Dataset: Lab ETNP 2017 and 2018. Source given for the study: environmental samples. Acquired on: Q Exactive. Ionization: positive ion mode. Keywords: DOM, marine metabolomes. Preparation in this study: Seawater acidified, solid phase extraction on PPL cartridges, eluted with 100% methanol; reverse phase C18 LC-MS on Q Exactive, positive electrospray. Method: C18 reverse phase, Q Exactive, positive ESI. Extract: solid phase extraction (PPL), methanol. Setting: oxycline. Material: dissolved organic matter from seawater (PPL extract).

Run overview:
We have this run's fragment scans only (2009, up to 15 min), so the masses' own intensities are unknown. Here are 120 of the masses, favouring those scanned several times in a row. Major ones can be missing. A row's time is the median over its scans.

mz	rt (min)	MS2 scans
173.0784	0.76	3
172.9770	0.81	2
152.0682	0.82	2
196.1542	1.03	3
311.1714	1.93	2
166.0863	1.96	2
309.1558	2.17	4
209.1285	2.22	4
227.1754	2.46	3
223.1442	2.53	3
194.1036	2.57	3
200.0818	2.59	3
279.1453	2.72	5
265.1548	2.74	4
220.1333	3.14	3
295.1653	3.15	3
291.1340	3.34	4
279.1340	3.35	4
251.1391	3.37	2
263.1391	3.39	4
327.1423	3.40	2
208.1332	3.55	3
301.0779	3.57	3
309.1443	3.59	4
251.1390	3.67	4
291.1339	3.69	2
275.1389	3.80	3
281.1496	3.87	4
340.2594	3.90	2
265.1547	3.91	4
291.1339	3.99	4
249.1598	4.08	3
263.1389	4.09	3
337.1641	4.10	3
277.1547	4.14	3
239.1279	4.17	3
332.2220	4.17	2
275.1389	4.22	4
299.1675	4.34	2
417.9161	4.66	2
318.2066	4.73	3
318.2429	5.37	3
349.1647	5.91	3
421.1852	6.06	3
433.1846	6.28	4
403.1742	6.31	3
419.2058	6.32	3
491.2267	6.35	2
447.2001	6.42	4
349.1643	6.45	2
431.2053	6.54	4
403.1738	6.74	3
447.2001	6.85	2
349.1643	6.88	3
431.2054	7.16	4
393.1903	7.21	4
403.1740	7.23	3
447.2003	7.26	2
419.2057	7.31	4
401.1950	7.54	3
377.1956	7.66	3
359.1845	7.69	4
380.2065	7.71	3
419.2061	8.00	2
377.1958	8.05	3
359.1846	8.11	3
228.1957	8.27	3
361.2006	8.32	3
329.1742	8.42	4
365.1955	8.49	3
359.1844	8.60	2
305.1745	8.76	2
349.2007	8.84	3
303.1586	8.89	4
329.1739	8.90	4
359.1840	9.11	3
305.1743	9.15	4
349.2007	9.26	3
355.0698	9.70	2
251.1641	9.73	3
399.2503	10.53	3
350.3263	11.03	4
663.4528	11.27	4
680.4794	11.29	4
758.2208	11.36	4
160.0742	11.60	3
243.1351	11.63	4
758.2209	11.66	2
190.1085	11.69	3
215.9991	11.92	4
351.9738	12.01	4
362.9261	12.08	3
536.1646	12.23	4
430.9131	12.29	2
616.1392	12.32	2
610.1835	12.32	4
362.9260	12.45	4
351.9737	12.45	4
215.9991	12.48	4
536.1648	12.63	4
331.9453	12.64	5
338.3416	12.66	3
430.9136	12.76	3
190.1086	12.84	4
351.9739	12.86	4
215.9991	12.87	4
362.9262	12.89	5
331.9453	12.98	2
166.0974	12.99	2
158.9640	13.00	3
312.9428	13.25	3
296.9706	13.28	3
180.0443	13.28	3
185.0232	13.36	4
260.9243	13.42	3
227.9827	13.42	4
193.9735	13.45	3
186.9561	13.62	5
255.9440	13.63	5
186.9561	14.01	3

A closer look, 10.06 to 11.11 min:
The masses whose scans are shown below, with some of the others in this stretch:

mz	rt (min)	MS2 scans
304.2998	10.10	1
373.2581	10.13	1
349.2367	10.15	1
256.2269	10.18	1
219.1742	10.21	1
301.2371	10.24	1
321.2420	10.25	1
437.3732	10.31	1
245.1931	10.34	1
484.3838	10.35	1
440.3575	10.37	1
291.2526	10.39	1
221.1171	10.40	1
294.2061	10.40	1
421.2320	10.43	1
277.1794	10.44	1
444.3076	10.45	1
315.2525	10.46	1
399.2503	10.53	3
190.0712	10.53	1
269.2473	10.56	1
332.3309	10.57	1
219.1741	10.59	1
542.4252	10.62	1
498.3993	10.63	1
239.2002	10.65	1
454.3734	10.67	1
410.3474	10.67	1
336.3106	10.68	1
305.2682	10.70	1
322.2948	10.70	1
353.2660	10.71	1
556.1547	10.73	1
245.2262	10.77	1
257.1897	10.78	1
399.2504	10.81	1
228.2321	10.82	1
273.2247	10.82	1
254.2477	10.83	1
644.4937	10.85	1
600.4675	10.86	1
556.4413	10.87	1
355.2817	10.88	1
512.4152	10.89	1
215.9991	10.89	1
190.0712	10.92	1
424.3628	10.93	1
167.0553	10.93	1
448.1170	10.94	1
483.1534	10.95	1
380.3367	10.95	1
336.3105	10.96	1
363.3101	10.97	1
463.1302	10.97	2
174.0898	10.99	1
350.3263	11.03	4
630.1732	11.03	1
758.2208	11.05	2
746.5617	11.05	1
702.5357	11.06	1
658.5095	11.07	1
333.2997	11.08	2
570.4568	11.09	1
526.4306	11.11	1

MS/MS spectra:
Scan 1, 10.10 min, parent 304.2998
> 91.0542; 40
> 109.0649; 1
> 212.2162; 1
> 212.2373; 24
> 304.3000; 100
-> Likely formula C21H38N ([M]+, ion C21H38N+).
Assigned peaks: 91.0542: C7H7+; 212.2373: C14H30N+ (loss of C7H8); 304.3000: precursor

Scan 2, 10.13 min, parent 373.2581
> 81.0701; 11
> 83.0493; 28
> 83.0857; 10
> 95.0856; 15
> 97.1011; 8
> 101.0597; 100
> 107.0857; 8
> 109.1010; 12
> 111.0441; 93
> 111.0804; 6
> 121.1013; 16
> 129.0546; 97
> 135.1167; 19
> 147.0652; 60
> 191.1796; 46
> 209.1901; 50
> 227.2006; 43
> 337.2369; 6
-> Likely formula C20H36O6 ([M+H]+, ion C20H37O6+).
Assigned peaks: 81.0701: C6H9+; 83.0493: C5H7O+; 83.0857: C6H11+; 95.0856: C7H11+; 97.1011: C7H13+; 101.0597: C5H9O2+; 107.0857: C8H11+; 109.1010: C8H13+; 111.0441: C6H7O2+; 111.0804: C7H11O+; 121.1013: C9H13+; 129.0546: C6H9O3+; 135.1167: C10H15+; 147.0652: C6H11O4+; 191.1796: C14H23+; 209.1901: C14H25O+; 227.2006: C14H27O2+; 337.2369: C20H33O4+ (loss of 2 H2O)

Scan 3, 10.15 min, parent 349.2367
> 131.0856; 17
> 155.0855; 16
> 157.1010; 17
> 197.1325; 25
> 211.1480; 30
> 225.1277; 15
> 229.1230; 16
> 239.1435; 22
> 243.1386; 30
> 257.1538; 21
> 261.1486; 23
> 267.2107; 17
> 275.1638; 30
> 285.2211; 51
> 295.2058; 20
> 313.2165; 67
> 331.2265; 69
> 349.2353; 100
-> Level 3: related to the [M+H-H2O]+ ion of kamebakaurinin, C=C1C(=O)C23C(O)CC4C(C)(C)CCCC4(CO)C2C(O)CC1C3O, with +CH4 (+16.0313 Da). 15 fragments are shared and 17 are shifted. Ion formula C21H33O4+. The link is tentative.
Assigned peaks: 131.0856: C10H11+; 155.0855: C12H11+; 157.1010: C12H13+; 267.2107: C20H27+; 285.2211: C20H29O+ (loss of CH2O2 + H2O); 295.2058: C21H27O+ (loss of 3 H2O); 313.2165: C21H29O2+ (loss of 2 H2O); 331.2265: C21H31O3+ (loss of H2O); 349.2353: precursor

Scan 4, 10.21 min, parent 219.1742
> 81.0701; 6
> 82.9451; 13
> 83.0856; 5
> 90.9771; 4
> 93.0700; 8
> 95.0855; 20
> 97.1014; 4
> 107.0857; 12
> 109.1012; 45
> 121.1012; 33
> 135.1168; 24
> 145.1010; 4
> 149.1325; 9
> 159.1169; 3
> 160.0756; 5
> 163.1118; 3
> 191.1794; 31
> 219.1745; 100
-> Ion formula C15H23O+; adduct and structure open.
Assigned peaks: 81.0701: C6H9+; 83.0856: C6H11+; 93.0700: C7H9+; 95.0855: C7H11+; 97.1014: C7H13+; 107.0857: C8H11+; 109.1012: C8H13+; 121.1012: C9H13+ (loss of C6H10O); 135.1168: C10H15+ (loss of C5H8O); 145.1010: C11H13+ (loss of C4H10O); 149.1325: C11H17+ (loss of C4H6O); 159.1169: C12H15+ (loss of C3H8O); 163.1118: C11H15O+ (loss of C4H8); 191.1794: C14H23+ (loss of CO); 219.1745: precursor

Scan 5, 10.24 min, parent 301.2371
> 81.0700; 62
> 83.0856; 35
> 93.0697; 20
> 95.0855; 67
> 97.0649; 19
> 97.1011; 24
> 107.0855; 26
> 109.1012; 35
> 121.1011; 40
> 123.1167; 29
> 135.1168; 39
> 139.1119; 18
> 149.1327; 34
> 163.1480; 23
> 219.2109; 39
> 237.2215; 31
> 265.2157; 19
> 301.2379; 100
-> Likely formula C17H32O4 ([M+H]+, ion C17H33O4+). Class: Fatty Acyls.
Assigned peaks: 81.0700: C6H9+; 83.0856: C6H11+; 93.0697: C7H9+; 95.0855: C7H11+; 97.0649: C6H9O+; 97.1011: C7H13+; 107.0855: C8H11+; 109.1012: C8H13+; 121.1011: C9H13+; 123.1167: C9H15+; 135.1168: C10H15+; 139.1119: C9H15O+; 149.1327: C11H17+; 163.1480: C12H19+; 219.2109: C16H27+; 237.2215: C16H29O+ (loss of CH2O2 + H2O); 265.2157: C17H29O2+ (loss of 2 H2O); 301.2379: precursor
Ranked candidates for C17H32O4 [M+H]+: Heptadecanedioic acid, O=C(O)CCCCCCCCCCCCCCCC(=O)O 0.46; not listed 0.54

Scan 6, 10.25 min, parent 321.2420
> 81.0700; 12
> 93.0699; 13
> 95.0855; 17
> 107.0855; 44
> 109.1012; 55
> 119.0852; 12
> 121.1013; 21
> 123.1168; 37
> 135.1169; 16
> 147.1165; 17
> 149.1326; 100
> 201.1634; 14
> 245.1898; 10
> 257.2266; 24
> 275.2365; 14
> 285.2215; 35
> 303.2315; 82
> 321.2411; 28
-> Ion formula C20H33O3+; adduct and structure open. Class: Prenol lipids.
Assigned peaks: 81.0700: C6H9+; 93.0699: C7H9+; 95.0855: C7H11+; 107.0855: C8H11+; 109.1012: C8H13+; 119.0852: C9H11+; 121.1013: C9H13+; 123.1168: C9H15+; 135.1169: C10H15+; 147.1165: C11H15+; 149.1326: C11H17+; 201.1634: C15H21+; 245.1898: C17H25O+ (loss of C3H8O2); 257.2266: C19H29+ (loss of CH2O2 + H2O); 275.2365: C19H31O+ (loss of CH2O2); 285.2215: C20H29O+ (loss of 2 H2O); 303.2315: C20H31O2+ (loss of H2O); 321.2411: precursor

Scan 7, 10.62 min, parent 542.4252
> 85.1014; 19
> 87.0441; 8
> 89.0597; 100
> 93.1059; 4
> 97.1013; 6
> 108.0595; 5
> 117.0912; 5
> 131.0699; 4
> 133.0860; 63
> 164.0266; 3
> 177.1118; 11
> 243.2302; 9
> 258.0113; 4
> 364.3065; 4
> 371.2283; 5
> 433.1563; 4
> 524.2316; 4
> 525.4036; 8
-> Likely formula C27H56O9 ([M+NH4]+, ion C27H60NO9+). Class: Organooxygen compounds.
Assigned peaks: 85.1014: C6H13+; 87.0441: C4H7O2+; 89.0597: C4H9O2+; 97.1013: C7H13+; 117.0912: C6H13O2+; 133.0860: C6H13O3+; 177.1118: C8H17O4+; 371.2283: C16H35O9+
Ranked candidates for C27H56O9 [M+NH4]+: CCCCCCCCCCCOCCOCCOCCOCCOCCOCCOCCOCCO 0.18; CCCCCCCCCC(C)OCCOCCOCCOCCOCCOCCOCCOCCO (in silico) 0.10; CCCCCCCCC(CC)OCCOCCOCCOCCOCCOCCOCCOCCO (in silico) 0.04; not listed 0.68

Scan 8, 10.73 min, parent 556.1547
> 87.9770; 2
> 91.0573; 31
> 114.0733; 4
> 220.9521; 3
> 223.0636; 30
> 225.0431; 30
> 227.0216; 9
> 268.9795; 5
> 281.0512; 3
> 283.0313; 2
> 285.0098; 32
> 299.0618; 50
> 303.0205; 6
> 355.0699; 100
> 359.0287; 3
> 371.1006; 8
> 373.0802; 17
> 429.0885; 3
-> Likely siloxane background ion.

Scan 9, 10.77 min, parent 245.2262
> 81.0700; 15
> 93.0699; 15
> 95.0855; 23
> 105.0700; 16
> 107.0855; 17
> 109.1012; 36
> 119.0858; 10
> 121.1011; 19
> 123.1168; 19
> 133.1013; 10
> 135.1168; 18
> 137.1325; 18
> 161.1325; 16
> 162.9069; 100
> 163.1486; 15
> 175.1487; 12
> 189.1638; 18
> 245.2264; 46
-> Ion formula C18H29+; adduct and structure open.
Assigned peaks: 81.0700: C6H9+; 93.0699: C7H9+; 95.0855: C7H11+; 105.0700: C8H9+; 107.0855: C8H11+; 109.1012: C8H13+; 119.0858: C9H11+; 121.1011: C9H13+; 123.1168: C9H15+; 133.1013: C10H13+; 135.1168: C10H15+; 137.1325: C10H17+; 161.1325: C12H17+ (loss of C6H12); 163.1486: C12H19+ (loss of C6H10); 175.1487: C13H19+ (loss of C5H10); 189.1638: C14H21+ (loss of C4H8); 245.2264: precursor

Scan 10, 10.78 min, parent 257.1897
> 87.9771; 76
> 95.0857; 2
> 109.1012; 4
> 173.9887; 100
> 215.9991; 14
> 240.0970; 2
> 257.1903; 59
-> Ion formula C18H25O+; adduct and structure open. This scan alone may not settle the call. Some main peaks are unassigned, so the spectrum may be mixed.

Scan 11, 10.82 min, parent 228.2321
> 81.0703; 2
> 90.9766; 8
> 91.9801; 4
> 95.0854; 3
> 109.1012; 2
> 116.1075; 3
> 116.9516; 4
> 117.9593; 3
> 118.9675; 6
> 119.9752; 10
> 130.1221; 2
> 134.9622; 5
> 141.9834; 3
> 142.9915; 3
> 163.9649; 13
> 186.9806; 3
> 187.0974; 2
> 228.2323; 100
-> Ion formula C14H30NO+; adduct and structure open. This scan alone may not settle the call.

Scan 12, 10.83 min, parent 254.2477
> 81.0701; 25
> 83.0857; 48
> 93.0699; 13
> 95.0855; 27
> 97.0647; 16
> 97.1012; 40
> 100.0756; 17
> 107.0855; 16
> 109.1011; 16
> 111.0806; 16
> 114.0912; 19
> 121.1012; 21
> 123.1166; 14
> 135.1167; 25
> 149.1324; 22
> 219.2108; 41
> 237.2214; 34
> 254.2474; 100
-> Likely formula C16H31NO ([M+H]+, ion C16H32NO+). Class: Fatty Acyls.
Assigned peaks: 81.0701: C6H9+; 83.0857: C6H11+; 93.0699: C7H9+; 95.0855: C7H11+; 97.0647: C6H9O+; 97.1012: C7H13+; 100.0756: C5H10NO+; 107.0855: C8H11+; 109.1011: C8H13+; 111.0806: C7H11O+; 114.0912: C6H12NO+; 121.1012: C9H13+; 123.1166: C9H15+; 135.1167: C10H15+; 219.2108: C16H27+ (loss of H2O + NH3); 237.2214: C16H29O+ (loss of NH3); 254.2474: precursor

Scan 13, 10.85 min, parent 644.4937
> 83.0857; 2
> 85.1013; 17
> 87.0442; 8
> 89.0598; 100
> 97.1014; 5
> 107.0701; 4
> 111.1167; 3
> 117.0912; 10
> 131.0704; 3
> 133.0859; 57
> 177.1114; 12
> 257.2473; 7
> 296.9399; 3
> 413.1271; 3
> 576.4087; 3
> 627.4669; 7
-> Tentatively CCCCCCCCCCCCOCCOCCOCCOCCOCCOCCOCCOCCOCCOCCO or a related isomer (C32H66O11, [M+NH4]+). Class: Organooxygen compounds.
Assigned peaks: 85.1013: C6H13+; 87.0442: C4H7O2+; 89.0598: C4H9O2+; 97.1014: C7H13+; 107.0701: C4H11O3+; 117.0912: C6H13O2+; 133.0859: C6H13O3+; 177.1114: C8H17O4+; 257.2473: C16H33O2+; 627.4669: C32H67O11+ (loss of NH3)

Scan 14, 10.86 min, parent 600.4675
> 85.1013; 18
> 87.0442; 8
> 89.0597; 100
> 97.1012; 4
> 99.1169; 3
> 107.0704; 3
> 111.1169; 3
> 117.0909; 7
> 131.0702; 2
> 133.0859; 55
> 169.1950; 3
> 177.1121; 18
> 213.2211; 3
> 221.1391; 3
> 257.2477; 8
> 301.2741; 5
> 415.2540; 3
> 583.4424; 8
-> Tentatively CCCCCCCCCCOCC(C)OCC(C)OCCOCCOCCOCCOCCOCCOCCO or a related isomer (C30H62O10, [M+NH4]+). Class: Organooxygen compounds.
Assigned peaks: 85.1013: C6H13+; 87.0442: C4H7O2+; 89.0597: C4H9O2+; 97.1012: C7H13+; 117.0909: C6H13O2+; 133.0859: C6H13O3+; 177.1121: C8H17O4+; 257.2477: C16H33O2+; 301.2741: C18H37O3+; 583.4424: C30H63O10+ (loss of NH3)

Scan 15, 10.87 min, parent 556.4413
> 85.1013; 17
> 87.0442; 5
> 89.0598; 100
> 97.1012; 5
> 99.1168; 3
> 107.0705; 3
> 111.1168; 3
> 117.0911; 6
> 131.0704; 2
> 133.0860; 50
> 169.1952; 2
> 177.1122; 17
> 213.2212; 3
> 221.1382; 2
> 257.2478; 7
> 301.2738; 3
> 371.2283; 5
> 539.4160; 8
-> Tentatively Octaethylene glycol monododecyl ether, CCCCCCCCCCCCOCCOCCOCCOCCOCCOCCOCCOCCO or a related isomer (C28H58O9, [M+NH4]+). Class: Organooxygen compounds.
Assigned peaks: 85.1013: C6H13+; 87.0442: C4H7O2+; 89.0598: C4H9O2+; 97.1012: C7H13+; 117.0911: C6H13O2+; 133.0860: C6H13O3+; 177.1122: C8H17O4+; 257.2478: C16H33O2+; 371.2283: C16H35O9+; 539.4160: C28H59O9+ (loss of NH3)

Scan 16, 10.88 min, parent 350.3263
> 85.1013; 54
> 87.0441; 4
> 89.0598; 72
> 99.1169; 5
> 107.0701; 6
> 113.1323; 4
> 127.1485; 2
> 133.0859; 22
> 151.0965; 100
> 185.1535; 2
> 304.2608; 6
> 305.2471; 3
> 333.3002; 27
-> Tentatively 2-[2-(2-tridecoxyethoxy)ethoxy]ethanol, CCCCCCCCCCCCCOCCOCCOCCO or a related isomer (C19H40O4, [M+NH4]+). Class: Organooxygen compounds.
Assigned peaks: 85.1013: C6H13+; 99.1169: C7H15+; 107.0701: C4H11O3+; 151.0965: C6H15O4+; 333.3002: C19H41O4+ (loss of NH3)

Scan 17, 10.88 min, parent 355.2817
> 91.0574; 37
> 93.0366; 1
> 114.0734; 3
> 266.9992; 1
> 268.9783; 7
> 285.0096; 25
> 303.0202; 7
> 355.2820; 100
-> Ion formula C19H40NaO4+; adduct and structure open. This ion alone may not settle the call.

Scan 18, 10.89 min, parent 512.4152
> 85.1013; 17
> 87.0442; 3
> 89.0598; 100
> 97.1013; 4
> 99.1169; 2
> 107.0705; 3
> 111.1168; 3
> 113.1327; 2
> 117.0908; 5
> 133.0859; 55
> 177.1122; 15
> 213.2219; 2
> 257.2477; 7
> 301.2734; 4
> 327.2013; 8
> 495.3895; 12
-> [M+NH4]+ of C26H54O8; probably Dodecylheptaglycol, CCCCCCCCCCCCOCCOCCOCCOCCOCCOCCOCCO or a near isomer. Class: Organooxygen compounds.
Assigned peaks: 85.1013: C6H13+; 89.0598: C4H9O2+; 97.1013: C7H13+; 117.0908: C6H13O2+; 133.0859: C6H13O3+; 177.1122: C8H17O4+; 257.2477: C16H33O2+; 327.2013: C14H31O8+; 495.3895: C26H55O8+ (loss of NH3)

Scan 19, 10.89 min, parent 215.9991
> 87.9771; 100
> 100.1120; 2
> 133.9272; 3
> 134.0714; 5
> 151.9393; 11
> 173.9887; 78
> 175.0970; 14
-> Precursor loses C2H2O to 173.9887. No formula scored well. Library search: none.

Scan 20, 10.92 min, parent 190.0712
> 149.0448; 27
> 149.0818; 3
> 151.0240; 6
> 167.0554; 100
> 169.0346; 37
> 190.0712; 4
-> Likely siloxane background ion.

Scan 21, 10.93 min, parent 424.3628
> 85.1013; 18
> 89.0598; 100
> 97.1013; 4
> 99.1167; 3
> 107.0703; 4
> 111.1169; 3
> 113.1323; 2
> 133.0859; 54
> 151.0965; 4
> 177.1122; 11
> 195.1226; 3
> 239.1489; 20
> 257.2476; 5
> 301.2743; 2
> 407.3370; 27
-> [M+NH4]+ of C22H46O6; probably Laureth-5, CCCCCCCCCCCCOCCOCCOCCOCCOCCO or a near isomer.
Assigned peaks: 85.1013: C6H13+; 97.1013: C7H13+; 239.1489: C10H23O6+; 407.3370: C22H47O6+ (loss of NH3)

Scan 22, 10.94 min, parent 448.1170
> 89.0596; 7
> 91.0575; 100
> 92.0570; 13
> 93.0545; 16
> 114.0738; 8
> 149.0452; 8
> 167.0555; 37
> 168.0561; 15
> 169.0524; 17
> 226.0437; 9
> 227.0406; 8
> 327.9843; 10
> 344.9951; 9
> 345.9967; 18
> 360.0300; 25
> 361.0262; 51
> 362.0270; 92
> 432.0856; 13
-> Likely metal adduct ion.

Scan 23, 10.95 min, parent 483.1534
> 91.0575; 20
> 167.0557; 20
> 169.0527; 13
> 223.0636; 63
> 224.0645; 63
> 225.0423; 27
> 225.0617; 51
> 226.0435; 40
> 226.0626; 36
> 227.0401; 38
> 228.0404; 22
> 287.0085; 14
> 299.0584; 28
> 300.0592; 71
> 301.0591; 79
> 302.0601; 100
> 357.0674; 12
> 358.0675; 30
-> No formula scored well. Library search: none.

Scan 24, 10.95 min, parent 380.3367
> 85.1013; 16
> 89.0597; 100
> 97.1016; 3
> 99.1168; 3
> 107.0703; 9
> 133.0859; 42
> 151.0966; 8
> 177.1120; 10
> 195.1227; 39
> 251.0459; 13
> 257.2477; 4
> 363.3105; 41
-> [M+NH4]+ of C20H42O5; probably 3,6,9,12-Tetraoxatetracosan-1-ol, CCCCCCCCCCCCOCCOCCOCCOCCO or a near isomer. Class: Organooxygen compounds.
Assigned peaks: 85.1013: C6H13+; 107.0703: C4H11O3+; 151.0966: C6H15O4+; 195.1227: C8H19O5+; 363.3105: C20H43O5+ (loss of NH3)

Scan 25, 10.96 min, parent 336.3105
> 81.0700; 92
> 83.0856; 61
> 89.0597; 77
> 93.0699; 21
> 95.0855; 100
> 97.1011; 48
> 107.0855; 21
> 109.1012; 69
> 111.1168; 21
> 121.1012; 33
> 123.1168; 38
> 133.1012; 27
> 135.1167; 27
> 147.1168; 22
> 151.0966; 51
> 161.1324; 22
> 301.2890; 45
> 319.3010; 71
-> [M+NH4]+ of C18H38O4; probably Triethylene Glycol Monododecyl Ether, CCCCCCCCCCCCOCCOCCOCCO or a near isomer.
Assigned peaks: 81.0700: C6H9+; 83.0856: C6H11+; 93.0699: C7H9+; 95.0855: C7H11+; 97.1011: C7H13+; 107.0855: C8H11+; 109.1012: C8H13+; 111.1168: C8H15+; 121.1012: C9H13+; 123.1168: C9H15+; 133.1012: C10H13+; 135.1167: C10H15+; 147.1168: C11H15+; 151.0966: C6H15O4+; 161.1324: C12H17+

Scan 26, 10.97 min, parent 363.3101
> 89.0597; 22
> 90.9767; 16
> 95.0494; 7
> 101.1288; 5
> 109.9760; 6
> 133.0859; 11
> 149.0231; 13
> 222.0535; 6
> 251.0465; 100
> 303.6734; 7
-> Appears at about the same time as scan 24, and the two masses fit one molecule, C20H42O5, as [M+NH4]+ there and [M+H]+ here. That would make the ion C20H43O5+.

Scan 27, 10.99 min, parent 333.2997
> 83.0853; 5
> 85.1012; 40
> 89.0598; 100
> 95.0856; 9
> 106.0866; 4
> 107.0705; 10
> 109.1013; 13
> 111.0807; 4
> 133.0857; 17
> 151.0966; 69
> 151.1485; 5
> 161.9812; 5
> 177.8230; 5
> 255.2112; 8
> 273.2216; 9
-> Comes out with scan 16, and together they fit one molecule, C19H40O4, as [M+NH4]+ there and [M+H]+ here. Tentatively 2-[2-(2-tridecoxyethoxy)ethoxy]ethanol, CCCCCCCCCCCCCOCCOCCOCCO or a related isomer (C19H40O4, [M+H]+). Class: Organooxygen compounds.
Assigned peaks: 83.0853: C6H11+; 85.1012: C6H13+; 95.0856: C7H11+; 107.0705: C4H11O3+; 109.1013: C8H13+; 111.0807: C7H11O+; 151.0966: C6H15O4+; 151.1485: C11H19+

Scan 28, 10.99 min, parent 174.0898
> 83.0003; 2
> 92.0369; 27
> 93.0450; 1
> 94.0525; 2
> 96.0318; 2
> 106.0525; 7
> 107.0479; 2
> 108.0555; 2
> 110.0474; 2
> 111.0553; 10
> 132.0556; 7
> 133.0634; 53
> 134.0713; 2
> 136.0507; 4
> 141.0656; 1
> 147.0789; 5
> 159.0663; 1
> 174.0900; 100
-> Low-mass fragments fit 132.0556 C7H6N3+. No formula scored well. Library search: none.

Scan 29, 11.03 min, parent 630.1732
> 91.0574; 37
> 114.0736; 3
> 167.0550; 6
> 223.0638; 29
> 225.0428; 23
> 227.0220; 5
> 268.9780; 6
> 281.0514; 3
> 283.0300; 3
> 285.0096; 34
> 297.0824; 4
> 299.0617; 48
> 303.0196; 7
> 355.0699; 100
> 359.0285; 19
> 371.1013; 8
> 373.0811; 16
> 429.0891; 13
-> Likely siloxane background ion.

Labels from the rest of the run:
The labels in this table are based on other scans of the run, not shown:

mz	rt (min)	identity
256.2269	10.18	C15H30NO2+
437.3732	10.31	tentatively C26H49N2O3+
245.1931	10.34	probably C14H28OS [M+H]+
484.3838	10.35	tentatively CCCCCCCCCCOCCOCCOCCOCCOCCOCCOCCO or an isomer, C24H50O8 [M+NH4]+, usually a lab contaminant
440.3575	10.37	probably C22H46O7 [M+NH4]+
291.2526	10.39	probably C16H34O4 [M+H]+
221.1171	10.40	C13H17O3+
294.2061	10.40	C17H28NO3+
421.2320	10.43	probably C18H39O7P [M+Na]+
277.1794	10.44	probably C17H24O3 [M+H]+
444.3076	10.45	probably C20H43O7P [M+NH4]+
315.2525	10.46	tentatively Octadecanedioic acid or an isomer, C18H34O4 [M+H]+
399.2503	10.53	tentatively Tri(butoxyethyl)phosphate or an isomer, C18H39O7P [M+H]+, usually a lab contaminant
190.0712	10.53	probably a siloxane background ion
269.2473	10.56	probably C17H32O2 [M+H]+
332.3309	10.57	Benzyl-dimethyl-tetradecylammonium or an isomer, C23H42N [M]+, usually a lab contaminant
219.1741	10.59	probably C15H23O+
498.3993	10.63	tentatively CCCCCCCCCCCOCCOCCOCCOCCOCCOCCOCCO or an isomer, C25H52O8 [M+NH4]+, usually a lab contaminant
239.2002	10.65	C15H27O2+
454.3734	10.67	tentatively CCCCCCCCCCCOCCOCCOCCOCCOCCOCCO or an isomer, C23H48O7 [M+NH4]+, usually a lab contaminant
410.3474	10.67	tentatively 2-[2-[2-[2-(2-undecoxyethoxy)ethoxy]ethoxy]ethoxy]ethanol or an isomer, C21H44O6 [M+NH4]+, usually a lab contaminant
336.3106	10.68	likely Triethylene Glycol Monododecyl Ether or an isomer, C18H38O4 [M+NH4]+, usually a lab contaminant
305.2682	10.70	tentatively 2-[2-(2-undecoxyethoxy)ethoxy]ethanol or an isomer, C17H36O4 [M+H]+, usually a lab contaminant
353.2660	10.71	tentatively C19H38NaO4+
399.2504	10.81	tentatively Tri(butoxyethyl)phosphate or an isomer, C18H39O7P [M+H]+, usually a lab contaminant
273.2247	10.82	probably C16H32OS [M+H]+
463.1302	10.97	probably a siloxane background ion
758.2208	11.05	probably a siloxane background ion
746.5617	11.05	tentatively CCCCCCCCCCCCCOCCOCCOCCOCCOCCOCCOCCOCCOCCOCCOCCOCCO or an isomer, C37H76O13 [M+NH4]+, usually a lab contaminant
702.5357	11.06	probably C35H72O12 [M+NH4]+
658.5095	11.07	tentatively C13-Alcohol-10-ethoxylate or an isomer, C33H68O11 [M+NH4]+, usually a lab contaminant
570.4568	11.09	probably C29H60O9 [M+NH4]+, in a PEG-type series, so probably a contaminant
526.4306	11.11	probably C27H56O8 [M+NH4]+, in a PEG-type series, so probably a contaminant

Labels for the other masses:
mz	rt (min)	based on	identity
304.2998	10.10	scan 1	probably C21H38N [M]+
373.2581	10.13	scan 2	probably C20H36O6 [M+H]+
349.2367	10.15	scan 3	C21H33O4+
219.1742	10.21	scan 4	C15H23O+
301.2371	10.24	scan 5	probably C17H32O4 [M+H]+
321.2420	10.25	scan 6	C20H33O3+
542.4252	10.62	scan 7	probably C27H56O9 [M+NH4]+
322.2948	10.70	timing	probably [M+NH4]+ of the molecule that gives 305.2682 (tentatively 2-[2-(2-undecoxyethoxy)ethoxy]ethanol or an isomer), usually a lab contaminant
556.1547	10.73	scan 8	probably a siloxane background ion
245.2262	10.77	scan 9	C18H29+
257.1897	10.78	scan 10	probably C18H25O+ (the spectrum may be mixed)
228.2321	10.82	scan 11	probably C14H30NO+
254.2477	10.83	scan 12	probably C16H31NO [M+H]+
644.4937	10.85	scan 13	tentatively CCCCCCCCCCCCOCCOCCOCCOCCOCCOCCOCCOCCOCCOCCO or an isomer, C32H66O11 [M+NH4]+, usually a lab contaminant
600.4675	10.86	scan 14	tentatively CCCCCCCCCCOCC(C)OCC(C)OCCOCCOCCOCCOCCOCCOCCO or an isomer, C30H62O10 [M+NH4]+, usually a lab contaminant
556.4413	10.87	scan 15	tentatively Octaethylene glycol monododecyl ether or an isomer, C28H58O9 [M+NH4]+, usually a lab contaminant
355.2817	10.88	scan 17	probably C19H40NaO4+
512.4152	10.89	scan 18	likely Dodecylheptaglycol or an isomer, C26H54O8 [M+NH4]+, usually a lab contaminant
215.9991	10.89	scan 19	unknown
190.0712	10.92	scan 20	probably a siloxane background ion
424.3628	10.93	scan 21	likely Laureth-5 or an isomer, C22H46O6 [M+NH4]+, usually a lab contaminant
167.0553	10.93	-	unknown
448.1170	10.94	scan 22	probably a metal adduct ion
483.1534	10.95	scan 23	unknown
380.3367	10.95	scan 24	likely 3,6,9,12-Tetraoxatetracosan-1-ol or an isomer, C20H42O5 [M+NH4]+, usually a lab contaminant
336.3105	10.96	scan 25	likely Triethylene Glycol Monododecyl Ether or an isomer, C18H38O4 [M+NH4]+, usually a lab contaminant
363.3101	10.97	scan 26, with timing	probably [M+H]+ of the molecule that gives 380.3367 (likely 3,6,9,12-Tetraoxatetracosan-1-ol or an isomer), usually a lab contaminant
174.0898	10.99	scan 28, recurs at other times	unknown (perhaps background, or a peak's tail)
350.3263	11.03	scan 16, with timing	probably [M+NH4]+ of the molecule that gives 333.2997 (tentatively 2-[2-(2-tridecoxyethoxy)ethoxy]ethanol or an isomer), usually a lab contaminant
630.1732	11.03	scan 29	probably a siloxane background ion
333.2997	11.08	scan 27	tentatively 2-[2-(2-tridecoxyethoxy)ethoxy]ethanol or an isomer, C19H40O4 [M+H]+, usually a lab contaminant

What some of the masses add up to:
- At 10.70 min, 2 masses probably come from one molecule, tentatively 2-[2-(2-undecoxyethoxy)ethoxy]ethanol or an isomer (C17H36O4), usually a lab contaminant: 305.2682 [M+H]+ and 322.2948 [M+NH4]+.
- At 10.95 min, 2 masses probably come from one molecule, likely 3,6,9,12-Tetraoxatetracosan-1-ol or an isomer (C20H42O5), usually a lab contaminant: 380.3367 [M+NH4]+ and 363.3101 [M+H]+.
- At 11.08 min, 2 masses probably come from one molecule, tentatively 2-[2-(2-tridecoxyethoxy)ethoxy]ethanol or an isomer (C19H40O4), usually a lab contaminant: 333.2997 [M+H]+ and 350.3263 [M+NH4]+.